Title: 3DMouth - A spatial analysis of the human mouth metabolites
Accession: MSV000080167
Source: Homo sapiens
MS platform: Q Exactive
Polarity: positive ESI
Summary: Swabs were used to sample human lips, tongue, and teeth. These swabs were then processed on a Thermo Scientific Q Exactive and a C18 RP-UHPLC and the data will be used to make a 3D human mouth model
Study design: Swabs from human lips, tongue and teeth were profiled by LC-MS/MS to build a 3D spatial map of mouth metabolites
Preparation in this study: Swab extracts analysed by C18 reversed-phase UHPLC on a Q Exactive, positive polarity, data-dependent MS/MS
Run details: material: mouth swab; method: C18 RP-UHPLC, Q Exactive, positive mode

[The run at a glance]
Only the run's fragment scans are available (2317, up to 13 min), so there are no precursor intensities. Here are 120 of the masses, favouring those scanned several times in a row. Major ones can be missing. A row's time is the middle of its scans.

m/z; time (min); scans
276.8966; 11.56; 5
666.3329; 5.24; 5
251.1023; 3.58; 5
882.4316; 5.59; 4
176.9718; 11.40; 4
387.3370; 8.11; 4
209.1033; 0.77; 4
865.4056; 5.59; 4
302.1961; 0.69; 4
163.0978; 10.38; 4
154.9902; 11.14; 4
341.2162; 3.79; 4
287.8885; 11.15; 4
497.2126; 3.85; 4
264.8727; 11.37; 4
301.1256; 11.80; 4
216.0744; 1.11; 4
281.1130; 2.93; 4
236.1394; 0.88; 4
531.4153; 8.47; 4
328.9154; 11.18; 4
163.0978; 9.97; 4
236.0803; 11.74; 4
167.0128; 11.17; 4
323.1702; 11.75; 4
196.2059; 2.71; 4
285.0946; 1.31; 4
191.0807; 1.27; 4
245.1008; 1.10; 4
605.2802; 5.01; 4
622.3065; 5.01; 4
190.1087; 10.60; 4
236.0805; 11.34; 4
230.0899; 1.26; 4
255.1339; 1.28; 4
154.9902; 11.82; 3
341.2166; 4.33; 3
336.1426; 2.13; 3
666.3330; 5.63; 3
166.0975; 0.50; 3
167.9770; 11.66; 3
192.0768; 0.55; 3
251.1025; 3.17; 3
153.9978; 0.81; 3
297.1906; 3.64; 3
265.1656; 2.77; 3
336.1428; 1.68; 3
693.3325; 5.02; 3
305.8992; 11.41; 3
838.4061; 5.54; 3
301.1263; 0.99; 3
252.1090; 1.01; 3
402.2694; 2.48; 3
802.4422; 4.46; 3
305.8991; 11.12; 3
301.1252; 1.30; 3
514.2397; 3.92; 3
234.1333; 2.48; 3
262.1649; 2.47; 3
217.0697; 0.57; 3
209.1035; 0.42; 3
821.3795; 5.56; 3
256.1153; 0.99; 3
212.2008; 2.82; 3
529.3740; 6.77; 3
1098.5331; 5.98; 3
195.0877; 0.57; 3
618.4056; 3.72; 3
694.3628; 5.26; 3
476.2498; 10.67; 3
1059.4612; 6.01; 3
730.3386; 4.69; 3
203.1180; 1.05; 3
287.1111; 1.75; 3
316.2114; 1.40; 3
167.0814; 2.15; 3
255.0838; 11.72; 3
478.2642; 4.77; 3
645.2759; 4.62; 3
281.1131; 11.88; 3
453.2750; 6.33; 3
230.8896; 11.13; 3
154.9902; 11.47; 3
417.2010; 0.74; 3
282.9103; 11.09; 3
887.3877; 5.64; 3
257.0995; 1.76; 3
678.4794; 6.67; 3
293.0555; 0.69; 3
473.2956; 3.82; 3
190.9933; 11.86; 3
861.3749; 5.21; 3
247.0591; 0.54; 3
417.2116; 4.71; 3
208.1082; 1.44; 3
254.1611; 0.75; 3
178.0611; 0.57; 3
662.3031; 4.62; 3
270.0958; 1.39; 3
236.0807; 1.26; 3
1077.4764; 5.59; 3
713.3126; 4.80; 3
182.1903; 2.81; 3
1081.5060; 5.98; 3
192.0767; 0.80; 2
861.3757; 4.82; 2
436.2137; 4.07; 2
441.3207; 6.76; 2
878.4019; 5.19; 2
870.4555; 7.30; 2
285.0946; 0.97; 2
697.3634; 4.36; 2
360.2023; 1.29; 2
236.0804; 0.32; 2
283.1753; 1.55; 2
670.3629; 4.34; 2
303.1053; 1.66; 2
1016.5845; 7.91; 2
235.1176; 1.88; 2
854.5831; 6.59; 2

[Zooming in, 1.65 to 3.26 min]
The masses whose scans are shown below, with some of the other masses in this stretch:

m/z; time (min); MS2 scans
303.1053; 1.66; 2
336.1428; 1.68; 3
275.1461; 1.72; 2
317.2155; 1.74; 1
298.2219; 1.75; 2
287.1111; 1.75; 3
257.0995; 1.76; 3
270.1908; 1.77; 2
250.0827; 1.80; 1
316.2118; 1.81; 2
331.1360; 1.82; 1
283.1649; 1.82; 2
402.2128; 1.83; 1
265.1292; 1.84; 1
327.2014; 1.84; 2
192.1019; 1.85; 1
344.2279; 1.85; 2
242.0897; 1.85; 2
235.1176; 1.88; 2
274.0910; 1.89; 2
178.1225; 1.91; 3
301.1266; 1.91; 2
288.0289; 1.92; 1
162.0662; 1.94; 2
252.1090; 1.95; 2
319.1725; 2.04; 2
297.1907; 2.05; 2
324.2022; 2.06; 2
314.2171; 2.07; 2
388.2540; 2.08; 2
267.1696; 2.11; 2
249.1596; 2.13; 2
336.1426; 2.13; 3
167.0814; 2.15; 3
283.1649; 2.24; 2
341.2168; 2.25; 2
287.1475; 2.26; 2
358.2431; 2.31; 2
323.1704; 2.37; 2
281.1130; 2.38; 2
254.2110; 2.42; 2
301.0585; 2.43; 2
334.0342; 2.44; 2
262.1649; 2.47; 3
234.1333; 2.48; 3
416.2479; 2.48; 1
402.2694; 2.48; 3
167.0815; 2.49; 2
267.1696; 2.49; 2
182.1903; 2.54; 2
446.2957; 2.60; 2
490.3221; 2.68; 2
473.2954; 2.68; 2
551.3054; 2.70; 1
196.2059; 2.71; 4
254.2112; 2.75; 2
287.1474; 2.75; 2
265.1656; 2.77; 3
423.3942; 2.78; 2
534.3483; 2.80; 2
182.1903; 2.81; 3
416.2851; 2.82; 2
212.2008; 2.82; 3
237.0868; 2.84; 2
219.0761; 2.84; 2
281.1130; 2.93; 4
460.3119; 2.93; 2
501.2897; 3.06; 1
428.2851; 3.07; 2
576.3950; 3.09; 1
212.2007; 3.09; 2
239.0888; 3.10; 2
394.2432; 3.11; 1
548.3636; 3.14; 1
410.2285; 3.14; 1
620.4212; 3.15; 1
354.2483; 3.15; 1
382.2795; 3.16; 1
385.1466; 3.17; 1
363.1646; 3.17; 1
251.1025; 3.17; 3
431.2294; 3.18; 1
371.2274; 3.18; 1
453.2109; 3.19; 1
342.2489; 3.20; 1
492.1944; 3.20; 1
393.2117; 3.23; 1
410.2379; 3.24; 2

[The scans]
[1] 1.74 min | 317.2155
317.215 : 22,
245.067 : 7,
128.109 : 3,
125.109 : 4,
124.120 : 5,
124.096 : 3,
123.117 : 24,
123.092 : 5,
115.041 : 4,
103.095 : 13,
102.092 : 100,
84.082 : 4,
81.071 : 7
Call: C16H30NO5+; most likely C16H29NO5 as [M+H]+. No structure assigned. The selected precursor is its M+1 isotope peak. (p = 0.73)

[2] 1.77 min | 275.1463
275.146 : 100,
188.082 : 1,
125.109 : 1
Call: Composition C11H24NaO6+; not identified further. This ion alone may not settle the call.

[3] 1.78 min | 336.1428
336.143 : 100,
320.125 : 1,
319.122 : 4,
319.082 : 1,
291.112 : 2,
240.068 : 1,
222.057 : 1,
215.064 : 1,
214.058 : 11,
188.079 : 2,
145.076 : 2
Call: C16H19N5NaO2+; most likely C16H19N5O2 as [M+Na]+. No structure assigned. (p = 0.81).
Annotated peaks: 188.079 C8H11N3NaO+ | 214.058 C9H9N3NaO2+ | 222.057 C14H8NO2+ | 336.143 precursor

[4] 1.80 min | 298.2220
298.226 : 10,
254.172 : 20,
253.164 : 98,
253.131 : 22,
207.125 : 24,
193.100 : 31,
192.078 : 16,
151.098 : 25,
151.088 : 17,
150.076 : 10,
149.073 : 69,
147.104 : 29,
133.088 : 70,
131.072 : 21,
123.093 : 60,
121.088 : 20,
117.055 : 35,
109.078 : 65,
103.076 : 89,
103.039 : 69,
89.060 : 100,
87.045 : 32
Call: Tentative composition C13H32NO6+. This scan alone may not settle the call. (p = 0.72).
Annotated peaks: 87.045 C4H7O2+ | 89.060 C4H9O2+ | 103.039 C4H7O3+ | 103.076 C5H11O2+ | 117.055 C5H9O3+ | 121.088 C5H13O3+ | 131.072 C6H11O3+ | 147.104 C7H15O3+ | 151.098 C6H15O4+ | 253.164 C11H25O6+ (C2H7N lost) | 298.226 precursor

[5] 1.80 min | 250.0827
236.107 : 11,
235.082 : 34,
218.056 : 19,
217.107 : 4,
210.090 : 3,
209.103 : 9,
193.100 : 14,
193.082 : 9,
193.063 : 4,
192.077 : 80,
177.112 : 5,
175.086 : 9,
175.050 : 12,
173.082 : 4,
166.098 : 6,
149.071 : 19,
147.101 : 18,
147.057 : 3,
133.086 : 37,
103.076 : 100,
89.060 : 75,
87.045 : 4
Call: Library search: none. Candidate ion formulas, none certain: C11H12N3O4+ 0.66. Top candidate: [M+H]+ of C11H11N3O4. If C11H12N3O4+: assigned ions: 218.056 C10H8N3O3+, 193.063 C9H9N2O3+, 192.077 C9H10N3O2+, 175.086 C10H11N2O+, 175.050 C9H7N2O2+, 166.098 C8H12N3O+, 149.071 C8H9N2O+, 87.045 C4H7O2+. Neutral losses: CH4O to 218.056, C2H5NO2 to 175.050.

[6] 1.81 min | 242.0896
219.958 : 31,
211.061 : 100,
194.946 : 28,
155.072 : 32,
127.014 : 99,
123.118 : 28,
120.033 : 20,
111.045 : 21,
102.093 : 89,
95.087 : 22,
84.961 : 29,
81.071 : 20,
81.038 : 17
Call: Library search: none. Formula: undetermined. Small ions: 102.093 C5H12NO+, 95.087 C7H11+, 81.071 C6H9+.

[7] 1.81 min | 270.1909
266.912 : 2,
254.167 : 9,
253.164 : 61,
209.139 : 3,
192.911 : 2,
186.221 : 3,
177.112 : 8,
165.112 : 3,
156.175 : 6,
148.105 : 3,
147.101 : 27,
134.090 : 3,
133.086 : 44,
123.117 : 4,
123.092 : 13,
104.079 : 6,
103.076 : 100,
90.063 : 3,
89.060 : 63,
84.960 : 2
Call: Best structure, with high confidence: 2,5,8,11,14-Pentaoxahexadecan-16-ol, COCCOCCOCCOCCOCCO (C11H24O6, [M+NH4]+). (p = 0.94). Class: Organooxygen compounds.
Annotated peaks: 89.060 C4H9O2+ | 103.076 C5H11O2+ from *CCOCCOC | 147.101 C7H15O3+ from *CCOCCOCCOC | 156.175 C10H22N+ | 177.112 C8H17O4+ | 253.164 C11H25O6+ (NH3 lost)
Chance of each structure for C11H24O6 [M+NH4]+: 2,5,8,11,14-Pentaoxahexadecan-16-ol, COCCOCCOCCOCCOCCO, p=94% | something else, p=6%

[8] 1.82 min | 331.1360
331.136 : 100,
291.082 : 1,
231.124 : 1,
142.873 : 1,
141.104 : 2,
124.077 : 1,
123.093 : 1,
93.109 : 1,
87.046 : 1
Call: Composition C13H24NaO8+; not identified further. This ion alone may not settle the call.

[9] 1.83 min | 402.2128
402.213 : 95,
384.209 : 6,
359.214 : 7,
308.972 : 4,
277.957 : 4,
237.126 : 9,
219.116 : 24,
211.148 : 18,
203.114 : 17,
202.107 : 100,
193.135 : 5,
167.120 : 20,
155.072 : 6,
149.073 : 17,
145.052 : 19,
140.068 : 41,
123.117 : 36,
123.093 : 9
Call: C19H32NO8+; most likely C19H31NO8 as [M+H]+. No structure assigned. (p = 0.92). Class: Carboxylic acids and derivatives. This scan alone may not settle the call.
Annotated peaks: 123.117 C9H15+ | 202.107 C9H16NO4+ | 211.148 C16H19+ | 219.116 C17H15+ | 237.126 C17H17O+ | 402.213 precursor
Chance of each structure for C19H31NO8 [M+H]+: CC1(C)CC(OC(=O)CCC(=O)O)CC(C)(C)N1CCOC(=O)CCC(=O)O (in silico), p=20% | something else, p=80%

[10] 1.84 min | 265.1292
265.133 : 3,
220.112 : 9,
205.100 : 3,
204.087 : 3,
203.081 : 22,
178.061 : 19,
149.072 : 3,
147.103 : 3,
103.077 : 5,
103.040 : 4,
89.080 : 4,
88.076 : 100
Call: C12H17N4O3+; most likely C12H16N4O3 as [M+H]+. No structure assigned. (p = 0.87).
Annotated peaks: 88.076 C4H10NO+ | 103.077 C5H11O2+ | 178.061 C8H8N3O2+ (C4H9NO lost) | 203.081 C11H11N2O2+ (CH6N2O lost) | 265.133 precursor
Chance of each structure for C12H16N4O3 [M+H]+: NC(=O)Nc1cccc(NC(=O)N2CCOCC2)c1 (in silico), p=10% | NC(=O)Nc1ccc(NC(=O)N2CCOCC2)cc1 (in silico), p=3% | something else, p=87%

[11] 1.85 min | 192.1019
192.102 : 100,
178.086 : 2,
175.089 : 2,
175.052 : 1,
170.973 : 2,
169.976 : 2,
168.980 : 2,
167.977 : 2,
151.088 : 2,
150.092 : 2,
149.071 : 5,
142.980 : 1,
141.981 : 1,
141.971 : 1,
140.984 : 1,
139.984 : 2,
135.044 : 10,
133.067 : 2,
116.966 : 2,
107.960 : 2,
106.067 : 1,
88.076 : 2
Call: Composition C11H14NO2+; not identified further.

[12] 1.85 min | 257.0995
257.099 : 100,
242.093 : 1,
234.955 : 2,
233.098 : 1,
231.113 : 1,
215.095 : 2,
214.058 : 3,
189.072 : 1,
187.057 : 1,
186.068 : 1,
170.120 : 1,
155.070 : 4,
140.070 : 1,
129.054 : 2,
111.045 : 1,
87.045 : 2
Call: Tentative composition C10H18NaO6+.

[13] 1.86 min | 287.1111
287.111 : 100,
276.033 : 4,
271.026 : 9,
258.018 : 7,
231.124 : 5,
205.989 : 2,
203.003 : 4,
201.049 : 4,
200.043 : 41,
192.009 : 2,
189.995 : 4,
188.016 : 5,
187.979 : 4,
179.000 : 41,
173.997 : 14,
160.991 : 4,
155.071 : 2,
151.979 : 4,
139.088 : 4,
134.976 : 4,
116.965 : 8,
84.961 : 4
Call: Appears at about the same time as scan 10, and together they fit one molecule, C12H16N4O3, as [M+H]+ there and [M+Na]+ here. That would make the ion C12H16N4NaO3+.

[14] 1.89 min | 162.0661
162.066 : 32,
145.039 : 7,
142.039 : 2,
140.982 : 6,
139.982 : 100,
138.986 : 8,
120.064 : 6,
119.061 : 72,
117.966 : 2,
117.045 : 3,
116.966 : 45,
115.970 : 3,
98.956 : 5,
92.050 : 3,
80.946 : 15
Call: C8H8N3O+; most likely C8H7N3O as [M+H]+. No structure assigned. Some main peaks are unassigned, so the spectrum may be mixed.

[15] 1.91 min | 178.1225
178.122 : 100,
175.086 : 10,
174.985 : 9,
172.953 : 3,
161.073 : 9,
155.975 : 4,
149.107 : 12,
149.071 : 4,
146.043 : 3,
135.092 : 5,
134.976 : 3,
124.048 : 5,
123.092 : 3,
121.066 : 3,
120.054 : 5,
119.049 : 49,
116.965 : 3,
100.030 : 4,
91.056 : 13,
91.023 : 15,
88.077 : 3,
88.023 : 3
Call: Tentative composition C11H16NO+.

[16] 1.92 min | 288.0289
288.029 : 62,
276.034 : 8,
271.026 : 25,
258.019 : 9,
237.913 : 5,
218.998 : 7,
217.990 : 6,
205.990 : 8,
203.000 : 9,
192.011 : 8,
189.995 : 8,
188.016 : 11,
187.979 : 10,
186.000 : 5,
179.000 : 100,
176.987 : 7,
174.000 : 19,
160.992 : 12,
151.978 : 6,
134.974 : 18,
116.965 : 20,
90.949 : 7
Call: Reads as iron adduct ion (FeC10H16O6+). (p = 0.79)

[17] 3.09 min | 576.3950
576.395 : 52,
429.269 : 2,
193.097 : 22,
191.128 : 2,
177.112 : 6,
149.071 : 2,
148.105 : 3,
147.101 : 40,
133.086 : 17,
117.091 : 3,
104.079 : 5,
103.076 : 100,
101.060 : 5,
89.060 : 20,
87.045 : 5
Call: C26H58NO12+; most likely C26H54O12 as [M+NH4]+. No structure assigned. (p = 0.76). Class: Organooxygen compounds.
Annotated peaks: 87.045 C4H7O2+ | 89.060 C4H9O2+ | 101.060 C5H9O2+ | 103.076 C5H11O2+ | 147.101 C7H15O3+ | 177.112 C8H17O4+ | 576.395 precursor
Chance of each structure for C26H54O12 [M+NH4]+: COCCOCCOCCOCCOCCOCCOCCOCCOCCOCCOCCOC(C)C, p=47% | CCCOCCOCCOCCOCCOCCOCCOCCOCCOCCOCCOCCOC, p=10% | CCOCCOCCOCCOCCOCCOCCOCCOCCOCCOCCOCCOCC, p=3% | something else, p=40%

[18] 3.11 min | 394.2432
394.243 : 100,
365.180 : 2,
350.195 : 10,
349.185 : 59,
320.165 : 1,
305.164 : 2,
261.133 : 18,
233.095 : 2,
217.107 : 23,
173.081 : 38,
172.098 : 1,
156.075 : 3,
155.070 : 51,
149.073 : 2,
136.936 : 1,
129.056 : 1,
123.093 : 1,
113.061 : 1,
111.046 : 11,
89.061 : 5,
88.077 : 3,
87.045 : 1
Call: Tentative composition C18H36NO8+. This scan alone may not settle the call. (p = 0.79).
Annotated peaks: 88.077 C4H10NO+ | 89.061 C4H9O2+ | 111.046 C6H7O2+ | 173.081 C8H13O4+ | 217.107 C10H17O5+ | 261.133 C12H21O6+ | 349.185 C16H29O8+ (C2H7N lost) | 394.243 precursor

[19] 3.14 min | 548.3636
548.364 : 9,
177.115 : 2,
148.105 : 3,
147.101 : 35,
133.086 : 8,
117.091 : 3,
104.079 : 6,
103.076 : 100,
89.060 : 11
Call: Tentatively COCCOCCOCCOCCOCCOCCOCCOCCOCCOCCOCCOC (C24H50O12, [M+NH4]+). (p = 0.56). Class: Organooxygen compounds.
Annotated peaks: 89.060 C4H9O2+ | 103.076 C5H11O2+ | 147.101 C7H15O3+ | 548.364 precursor
Chance of each structure for C24H50O12 [M+NH4]+: COCCOCCOCCOCCOCCOCCOCCOCCOCCOCCOCCOC, p=56% | something else, p=44%

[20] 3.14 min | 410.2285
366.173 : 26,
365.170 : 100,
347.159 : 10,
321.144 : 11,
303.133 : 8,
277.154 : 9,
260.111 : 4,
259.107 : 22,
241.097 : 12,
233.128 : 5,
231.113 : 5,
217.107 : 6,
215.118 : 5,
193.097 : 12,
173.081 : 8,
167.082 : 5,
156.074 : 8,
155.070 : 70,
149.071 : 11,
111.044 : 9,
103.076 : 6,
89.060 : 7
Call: Tentative composition C20H32N3O6+. (p = 0.53).
Annotated peaks: 89.060 C4H9O2+ | 103.076 C5H11O2+ | 111.044 C6H7O2+ | 149.071 C8H9N2O+ | 167.082 C8H11N2O2+ | 173.081 C8H13O4+ | 193.097 C10H13N2O2+ | 215.118 C13H15N2O+ | 217.107 C10H17O5+ | 231.113 C13H15N2O2+ | 233.128 C13H17N2O2+ | 277.154 C15H21N2O3+ | 321.144 C16H21N2O5+ (C4H11NO lost) | 347.159 C18H23N2O5+ | 365.170 C18H25N2O6+ (C2H7N lost)

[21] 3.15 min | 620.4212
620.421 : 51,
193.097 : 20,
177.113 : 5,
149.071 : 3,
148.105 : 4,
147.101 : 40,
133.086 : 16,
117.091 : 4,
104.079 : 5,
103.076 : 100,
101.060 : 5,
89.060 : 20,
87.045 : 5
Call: C28H62NO13+; most likely C28H58O13 as [M+NH4]+. No structure assigned. (p = 0.79). Class: Organooxygen compounds.
Annotated peaks: 87.045 C4H7O2+ | 89.060 C4H9O2+ | 101.060 C5H9O2+ | 103.076 C5H11O2+ | 117.091 C6H13O2+ | 147.101 C7H15O3+ | 177.113 C8H17O4+ | 620.421 precursor

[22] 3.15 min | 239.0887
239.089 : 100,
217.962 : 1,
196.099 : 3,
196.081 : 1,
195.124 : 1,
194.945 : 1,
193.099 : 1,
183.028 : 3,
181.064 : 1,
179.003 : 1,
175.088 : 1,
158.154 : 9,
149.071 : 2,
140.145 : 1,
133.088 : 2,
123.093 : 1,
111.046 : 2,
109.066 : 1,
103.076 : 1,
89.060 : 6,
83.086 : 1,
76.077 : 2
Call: Composition C10H16NaO5+; not identified further. This ion alone may not settle the call.

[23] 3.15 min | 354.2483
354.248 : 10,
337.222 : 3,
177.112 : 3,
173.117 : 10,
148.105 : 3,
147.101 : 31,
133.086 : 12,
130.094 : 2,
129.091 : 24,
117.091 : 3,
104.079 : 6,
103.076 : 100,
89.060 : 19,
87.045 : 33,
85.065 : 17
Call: C16H36NO7+; most likely C16H32O7 as [M+NH4]+. No structure assigned. (p = 0.88). Class: Organooxygen compounds.
Annotated peaks: 85.065 C5H9O+ | 87.045 C4H7O2+ | 89.060 C4H9O2+ | 103.076 C5H11O2+ | 129.091 C7H13O2+ | 147.101 C7H15O3+ | 173.117 C9H17O3+ | 354.248 precursor

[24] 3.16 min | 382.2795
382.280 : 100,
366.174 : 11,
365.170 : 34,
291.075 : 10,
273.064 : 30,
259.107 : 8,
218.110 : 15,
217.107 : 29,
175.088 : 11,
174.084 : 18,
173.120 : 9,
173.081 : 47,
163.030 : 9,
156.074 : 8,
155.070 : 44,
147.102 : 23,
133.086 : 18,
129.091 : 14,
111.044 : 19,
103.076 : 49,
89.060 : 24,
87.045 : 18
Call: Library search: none. Candidate ion formulas, none certain: C18H40NO7+ 0.10. Small ions: 89.060 C4H9O2+, 87.045 C4H7O2+. Possible markers: 89.060 (polyethylene glycol unit).

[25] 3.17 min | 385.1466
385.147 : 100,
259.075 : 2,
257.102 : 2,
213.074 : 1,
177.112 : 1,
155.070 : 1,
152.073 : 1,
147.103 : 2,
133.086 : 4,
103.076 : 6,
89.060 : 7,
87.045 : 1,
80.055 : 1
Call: C16H26NaO9+; most likely C16H26O9 as [M+Na]+. No structure assigned. This ion alone may not settle the call. (p = 0.71).
Annotated peaks: 87.045 C4H7O2+ | 89.060 C4H9O2+ | 103.076 C5H11O2+ | 147.103 C7H15O3+ | 177.112 C8H17O4+ | 385.147 precursor

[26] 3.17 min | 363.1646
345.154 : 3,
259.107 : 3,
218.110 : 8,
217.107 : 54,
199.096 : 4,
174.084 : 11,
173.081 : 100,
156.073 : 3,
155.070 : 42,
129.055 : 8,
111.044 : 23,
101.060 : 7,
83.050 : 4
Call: Comes out with scan 25, and the two masses fit one molecule, C16H26O9, as [M+Na]+ there and [M+H]+ here. Tentatively O=C(O)CCCCC(=O)OCCOCCOC(=O)CCCCC(=O)O (C16H26O9, [M+H]+). (p = 0.57). Class: Carboxylic acids and derivatives.
Annotated peaks: 83.050 C5H7O+ | 101.060 C5H9O2+ | 111.044 C6H7O2+ | 129.055 C6H9O3+ | 173.081 C8H13O4+ | 217.107 C10H17O5+
Chance of each structure for C16H26O9 [M+H]+: O=C(O)CCCCC(=O)OCCOCCOC(=O)CCCCC(=O)O, p=57% | something else, p=43%

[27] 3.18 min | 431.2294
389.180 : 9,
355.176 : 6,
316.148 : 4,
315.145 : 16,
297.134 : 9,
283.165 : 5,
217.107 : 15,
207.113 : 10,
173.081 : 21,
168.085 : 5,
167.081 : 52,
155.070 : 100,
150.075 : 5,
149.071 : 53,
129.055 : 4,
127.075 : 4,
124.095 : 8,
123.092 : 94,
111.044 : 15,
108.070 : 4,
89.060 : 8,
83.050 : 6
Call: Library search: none. Candidate ion formulas, none certain: C22H31N4O5+ 0.10. Small ions: 89.060 C4H9O2+.

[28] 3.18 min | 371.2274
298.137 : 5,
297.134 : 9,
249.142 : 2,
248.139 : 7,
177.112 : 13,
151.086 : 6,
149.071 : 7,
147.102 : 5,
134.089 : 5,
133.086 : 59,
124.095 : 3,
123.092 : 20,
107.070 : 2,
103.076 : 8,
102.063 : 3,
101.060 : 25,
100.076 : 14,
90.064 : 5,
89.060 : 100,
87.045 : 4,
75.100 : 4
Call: Tentatively Octaethylene glycol, OCCOCCOCCOCCOCCOCCOCCOCCO (C16H34O9, [M+H]+). (p = 0.54).
Annotated peaks: 87.045 C4H7O2+ | 89.060 C4H9O2+ | 101.060 C5H9O2+ | 103.076 C5H11O2+ | 147.102 C7H15O3+ | 177.112 C8H17O4+
Chance of each structure for C16H34O9 [M+H]+: Octaethylene glycol, OCCOCCOCCOCCOCCOCCOCCOCCO, p=54% | something else, p=46%

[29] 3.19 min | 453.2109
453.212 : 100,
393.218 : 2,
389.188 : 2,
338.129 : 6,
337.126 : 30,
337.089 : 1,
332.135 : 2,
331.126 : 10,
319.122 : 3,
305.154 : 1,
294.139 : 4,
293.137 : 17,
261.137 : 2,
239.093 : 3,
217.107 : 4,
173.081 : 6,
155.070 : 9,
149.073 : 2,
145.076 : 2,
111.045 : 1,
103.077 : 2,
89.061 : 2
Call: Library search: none. Formula: undetermined. Small ions: 103.077 C5H11O2+, 89.061 C4H9O2+.

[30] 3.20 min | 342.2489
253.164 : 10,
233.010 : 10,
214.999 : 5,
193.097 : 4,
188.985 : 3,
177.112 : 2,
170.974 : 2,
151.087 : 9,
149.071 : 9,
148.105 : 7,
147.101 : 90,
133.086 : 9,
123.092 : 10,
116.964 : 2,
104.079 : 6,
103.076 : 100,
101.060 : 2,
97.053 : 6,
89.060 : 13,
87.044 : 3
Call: Tentative composition C15H36NO7+. (p = 0.77).
Annotated peaks: 89.060 C4H9O2+ | 103.076 C5H11O2+ | 147.101 C7H15O3+ | 253.164 C11H25O6+ (C4H11NO lost)

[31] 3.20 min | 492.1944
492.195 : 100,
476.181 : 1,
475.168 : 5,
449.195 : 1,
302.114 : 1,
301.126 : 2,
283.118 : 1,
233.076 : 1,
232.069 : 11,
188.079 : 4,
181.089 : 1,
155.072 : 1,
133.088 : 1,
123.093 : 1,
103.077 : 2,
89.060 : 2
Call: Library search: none. Candidate ion formulas, none certain: C23H30N3O9+ 0.24; C21H31N3NaO9+ 0.14. Neutral losses: NH3 to 475.168. Small ions: 123.093 C7H11N2+, 103.077 C5H11O2+, 89.060 C4H9O2+. Possible markers: 89.060 (polyethylene glycol unit).

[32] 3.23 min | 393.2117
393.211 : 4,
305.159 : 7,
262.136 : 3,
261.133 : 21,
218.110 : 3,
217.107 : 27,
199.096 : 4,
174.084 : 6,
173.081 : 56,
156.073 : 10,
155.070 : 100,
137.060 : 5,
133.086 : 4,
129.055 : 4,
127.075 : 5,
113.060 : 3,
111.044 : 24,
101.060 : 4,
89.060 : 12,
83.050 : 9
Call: Elutes with scan 28, and the two masses fit one molecule, C16H34O9, as [M+H]+ there and [M+Na]+ here. Likely Octaethylene glycol, OCCOCCOCCOCCOCCOCCOCCOCCO or a close isomer (C16H34O9, [M+Na]+). This ion alone may not settle the call. (p = 0.76).
Annotated peaks: 83.050 C5H7O+ | 89.060 C4H9O2+ | 101.060 C5H9O2+ | 111.044 C6H7O2+ | 127.075 C7H11O2+ | 129.055 C6H9O3+ | 137.060 C8H9O2+ | 173.081 C8H13O4+ | 217.107 C8H18NaO5+ | 261.133 C10H22NaO6+ | 393.211 precursor

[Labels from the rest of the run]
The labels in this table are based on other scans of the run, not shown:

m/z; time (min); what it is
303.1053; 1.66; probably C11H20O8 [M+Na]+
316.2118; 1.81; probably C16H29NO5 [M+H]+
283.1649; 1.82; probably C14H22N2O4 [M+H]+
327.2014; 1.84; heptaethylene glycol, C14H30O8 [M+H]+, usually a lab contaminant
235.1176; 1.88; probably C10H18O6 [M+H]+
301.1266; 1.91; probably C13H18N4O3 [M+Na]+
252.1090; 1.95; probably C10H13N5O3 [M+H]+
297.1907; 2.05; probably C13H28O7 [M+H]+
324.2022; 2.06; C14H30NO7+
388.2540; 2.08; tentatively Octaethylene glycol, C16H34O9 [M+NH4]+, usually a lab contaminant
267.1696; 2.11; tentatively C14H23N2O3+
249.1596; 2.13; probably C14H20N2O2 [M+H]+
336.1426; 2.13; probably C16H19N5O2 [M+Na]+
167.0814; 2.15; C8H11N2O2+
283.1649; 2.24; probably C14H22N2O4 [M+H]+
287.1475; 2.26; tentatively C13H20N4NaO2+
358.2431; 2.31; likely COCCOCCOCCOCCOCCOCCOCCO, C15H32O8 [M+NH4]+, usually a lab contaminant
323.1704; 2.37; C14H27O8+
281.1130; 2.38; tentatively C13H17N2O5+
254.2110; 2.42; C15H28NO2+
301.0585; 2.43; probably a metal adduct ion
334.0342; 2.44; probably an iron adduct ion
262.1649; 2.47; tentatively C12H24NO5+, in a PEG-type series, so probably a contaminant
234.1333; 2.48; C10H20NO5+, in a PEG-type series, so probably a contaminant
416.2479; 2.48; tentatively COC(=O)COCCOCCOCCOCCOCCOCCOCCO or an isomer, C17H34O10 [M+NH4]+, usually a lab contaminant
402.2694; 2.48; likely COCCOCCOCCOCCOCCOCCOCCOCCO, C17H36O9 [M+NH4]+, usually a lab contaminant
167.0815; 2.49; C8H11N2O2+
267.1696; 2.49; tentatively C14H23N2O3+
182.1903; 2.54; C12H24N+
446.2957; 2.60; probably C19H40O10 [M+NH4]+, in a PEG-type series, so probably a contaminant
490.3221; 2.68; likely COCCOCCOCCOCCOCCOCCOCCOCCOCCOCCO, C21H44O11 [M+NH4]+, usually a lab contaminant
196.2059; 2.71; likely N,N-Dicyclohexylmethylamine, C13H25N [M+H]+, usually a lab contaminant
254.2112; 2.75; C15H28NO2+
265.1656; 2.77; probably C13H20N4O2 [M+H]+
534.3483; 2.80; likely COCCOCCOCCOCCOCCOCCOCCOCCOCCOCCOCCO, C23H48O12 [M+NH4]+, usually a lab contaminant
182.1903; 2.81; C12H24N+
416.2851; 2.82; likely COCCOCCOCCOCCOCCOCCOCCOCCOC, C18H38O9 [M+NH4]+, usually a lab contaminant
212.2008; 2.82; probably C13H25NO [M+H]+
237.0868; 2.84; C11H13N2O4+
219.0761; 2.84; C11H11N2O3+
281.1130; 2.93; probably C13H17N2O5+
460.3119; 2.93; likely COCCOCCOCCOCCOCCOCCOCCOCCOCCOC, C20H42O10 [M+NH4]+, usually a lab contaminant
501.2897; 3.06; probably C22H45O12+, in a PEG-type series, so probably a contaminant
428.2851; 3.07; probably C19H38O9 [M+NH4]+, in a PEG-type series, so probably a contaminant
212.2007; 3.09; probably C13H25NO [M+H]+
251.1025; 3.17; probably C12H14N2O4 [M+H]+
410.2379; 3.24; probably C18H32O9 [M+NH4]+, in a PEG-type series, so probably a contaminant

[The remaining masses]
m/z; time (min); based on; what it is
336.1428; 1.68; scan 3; probably C16H19N5O2 [M+Na]+
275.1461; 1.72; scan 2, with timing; probably [M+Na]+ of the molecule that gives 270.1908 (2,5,8,11,14-Pentaoxahexadecan-16-ol), usually a lab contaminant
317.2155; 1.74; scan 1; perhaps an isotope peak of C16H30NO5+
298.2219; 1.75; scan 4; tentatively C13H32NO6+
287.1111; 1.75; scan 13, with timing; probably [M+Na]+ of the molecule that gives 265.1292 (C12H16N4O3)
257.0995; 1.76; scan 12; tentatively C10H18NaO6+
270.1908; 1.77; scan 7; 2,5,8,11,14-Pentaoxahexadecan-16-ol, C11H24O6 [M+NH4]+, usually a lab contaminant
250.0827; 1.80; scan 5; unassigned
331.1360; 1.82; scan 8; probably C13H24NaO8+
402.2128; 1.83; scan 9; probably C19H31NO8 [M+H]+
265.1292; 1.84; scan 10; probably C12H16N4O3 [M+H]+
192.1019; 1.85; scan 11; probably C11H14NO2+
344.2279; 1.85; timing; probably [M+NH4]+ of the molecule that gives 327.2014 (heptaethylene glycol), usually a lab contaminant
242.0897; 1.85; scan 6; unassigned
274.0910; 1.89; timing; probably [M+Na]+ of the molecule that gives 252.1090 (C10H13N5O3)
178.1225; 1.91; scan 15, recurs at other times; tentatively C11H16NO+ (perhaps background, or a peak's tail)
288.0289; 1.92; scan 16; probably an iron adduct ion
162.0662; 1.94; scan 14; probably C8H7N3O [M+H]+ (the spectrum may be mixed)
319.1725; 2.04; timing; probably [M+Na]+ of the molecule that gives 297.1907 (C13H28O7)
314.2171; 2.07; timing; probably [M+NH4]+ of the molecule that gives 297.1907 (C13H28O7)
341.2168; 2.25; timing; probably [M+H]+ of the molecule that gives 358.2431 (likely COCCOCCOCCOCCOCCOCCOCCO), usually a lab contaminant
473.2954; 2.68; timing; probably [M+H]+ of the molecule that gives 490.3221 (likely COCCOCCOCCOCCOCCOCCOCCOCCOCCOCCO), usually a lab contaminant
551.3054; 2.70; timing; probably [2M+Na]+ of the molecule that gives 265.1656 (C13H20N4O2)
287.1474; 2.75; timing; probably [M+Na]+ of the molecule that gives 265.1656 (C13H20N4O2)
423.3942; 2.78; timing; probably [2M+H]+ of the molecule that gives 212.2008 (C13H25NO)
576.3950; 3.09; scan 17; probably C26H54O12 [M+NH4]+
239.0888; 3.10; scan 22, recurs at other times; probably C10H16NaO5+ (perhaps background, or a peak's tail)
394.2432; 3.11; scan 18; tentatively C18H36NO8+, in a PEG-type series, so probably a contaminant
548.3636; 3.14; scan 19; tentatively COCCOCCOCCOCCOCCOCCOCCOCCOCCOCCOCCOC, C24H50O12 [M+NH4]+, usually a lab contaminant
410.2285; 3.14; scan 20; tentatively C20H32N3O6+
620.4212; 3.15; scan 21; probably C28H58O13 [M+NH4]+
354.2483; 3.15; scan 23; probably C16H32O7 [M+NH4]+, in a PEG-type series, so probably a contaminant
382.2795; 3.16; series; probably a PEG-type polymer or detergent, one of a series with steps of C2H4O
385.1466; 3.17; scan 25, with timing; probably [M+Na]+ of the molecule that gives 363.1646 (tentatively O=C(O)CCCCC(=O)OCCOCCOC(=O)CCCCC(=O)O), usually a lab contaminant
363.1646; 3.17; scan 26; tentatively O=C(O)CCCCC(=O)OCCOCCOC(=O)CCCCC(=O)O, C16H26O9 [M+H]+, usually a lab contaminant
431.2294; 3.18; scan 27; unassigned
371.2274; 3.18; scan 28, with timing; probably [M+H]+ of the molecule that gives 393.2117 (likely Octaethylene glycol or an isomer), usually a lab contaminant
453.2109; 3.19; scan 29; unassigned
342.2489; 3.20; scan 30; tentatively C15H36NO7+
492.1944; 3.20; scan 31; unassigned
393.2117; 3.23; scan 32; likely Octaethylene glycol or an isomer, C16H34O9 [M+Na]+, usually a lab contaminant

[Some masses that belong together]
- At 1.77 min, 2 masses probably come from one molecule, 2,5,8,11,14-Pentaoxahexadecan-16-ol (C11H24O6), usually a lab contaminant: 270.1908 [M+NH4]+ and 275.1461 [M+Na]+.
- At 1.84 min, 2 masses probably come from one molecule, C12H16N4O3: 265.1292 [M+H]+ and 287.1111 [M+Na]+.
- At 1.84 min, 2 masses probably come from one molecule, heptaethylene glycol (C14H30O8), usually a lab contaminant: 327.2014 [M+H]+ and 344.2279 [M+NH4]+.
- At 1.95 min, 2 masses probably come from one molecule, C10H13N5O3: 252.1090 [M+H]+ and 274.0910 [M+Na]+.
- At 2.05 min, 3 masses probably come from one molecule, C13H28O7: 297.1907 [M+H]+, 319.1725 [M+Na]+ and 314.2171 [M+NH4]+.
- At 2.31 min, 2 masses probably come from one molecule, likely COCCOCCOCCOCCOCCOCCOCCO (C15H32O8), usually a lab contaminant: 358.2431 [M+NH4]+ and 341.2168 [M+H]+.
- At 2.68 min, 2 masses probably come from one molecule, likely COCCOCCOCCOCCOCCOCCOCCOCCOCCOCCO (C21H44O11), usually a lab contaminant: 490.3221 [M+NH4]+ and 473.2954 [M+H]+.
- At 2.77 min, 3 masses probably come from one molecule, C13H20N4O2: 265.1656 [M+H]+, 287.1474 [M+Na]+ and 551.3054 [2M+Na]+.
- At 2.82 min, 2 masses probably come from one molecule, C13H25NO: 212.2008 [M+H]+ and 423.3942 [2M+H]+.
- At 3.17 min, 2 masses probably come from one molecule, tentatively O=C(O)CCCCC(=O)OCCOCCOC(=O)CCCCC(=O)O (C16H26O9), usually a lab contaminant: 363.1646 [M+H]+ and 385.1466 [M+Na]+.
- At 3.23 min, 2 masses probably come from one molecule, likely Octaethylene glycol or an isomer (C16H34O9), usually a lab contaminant: 393.2117 [M+Na]+ and 371.2274 [M+H]+.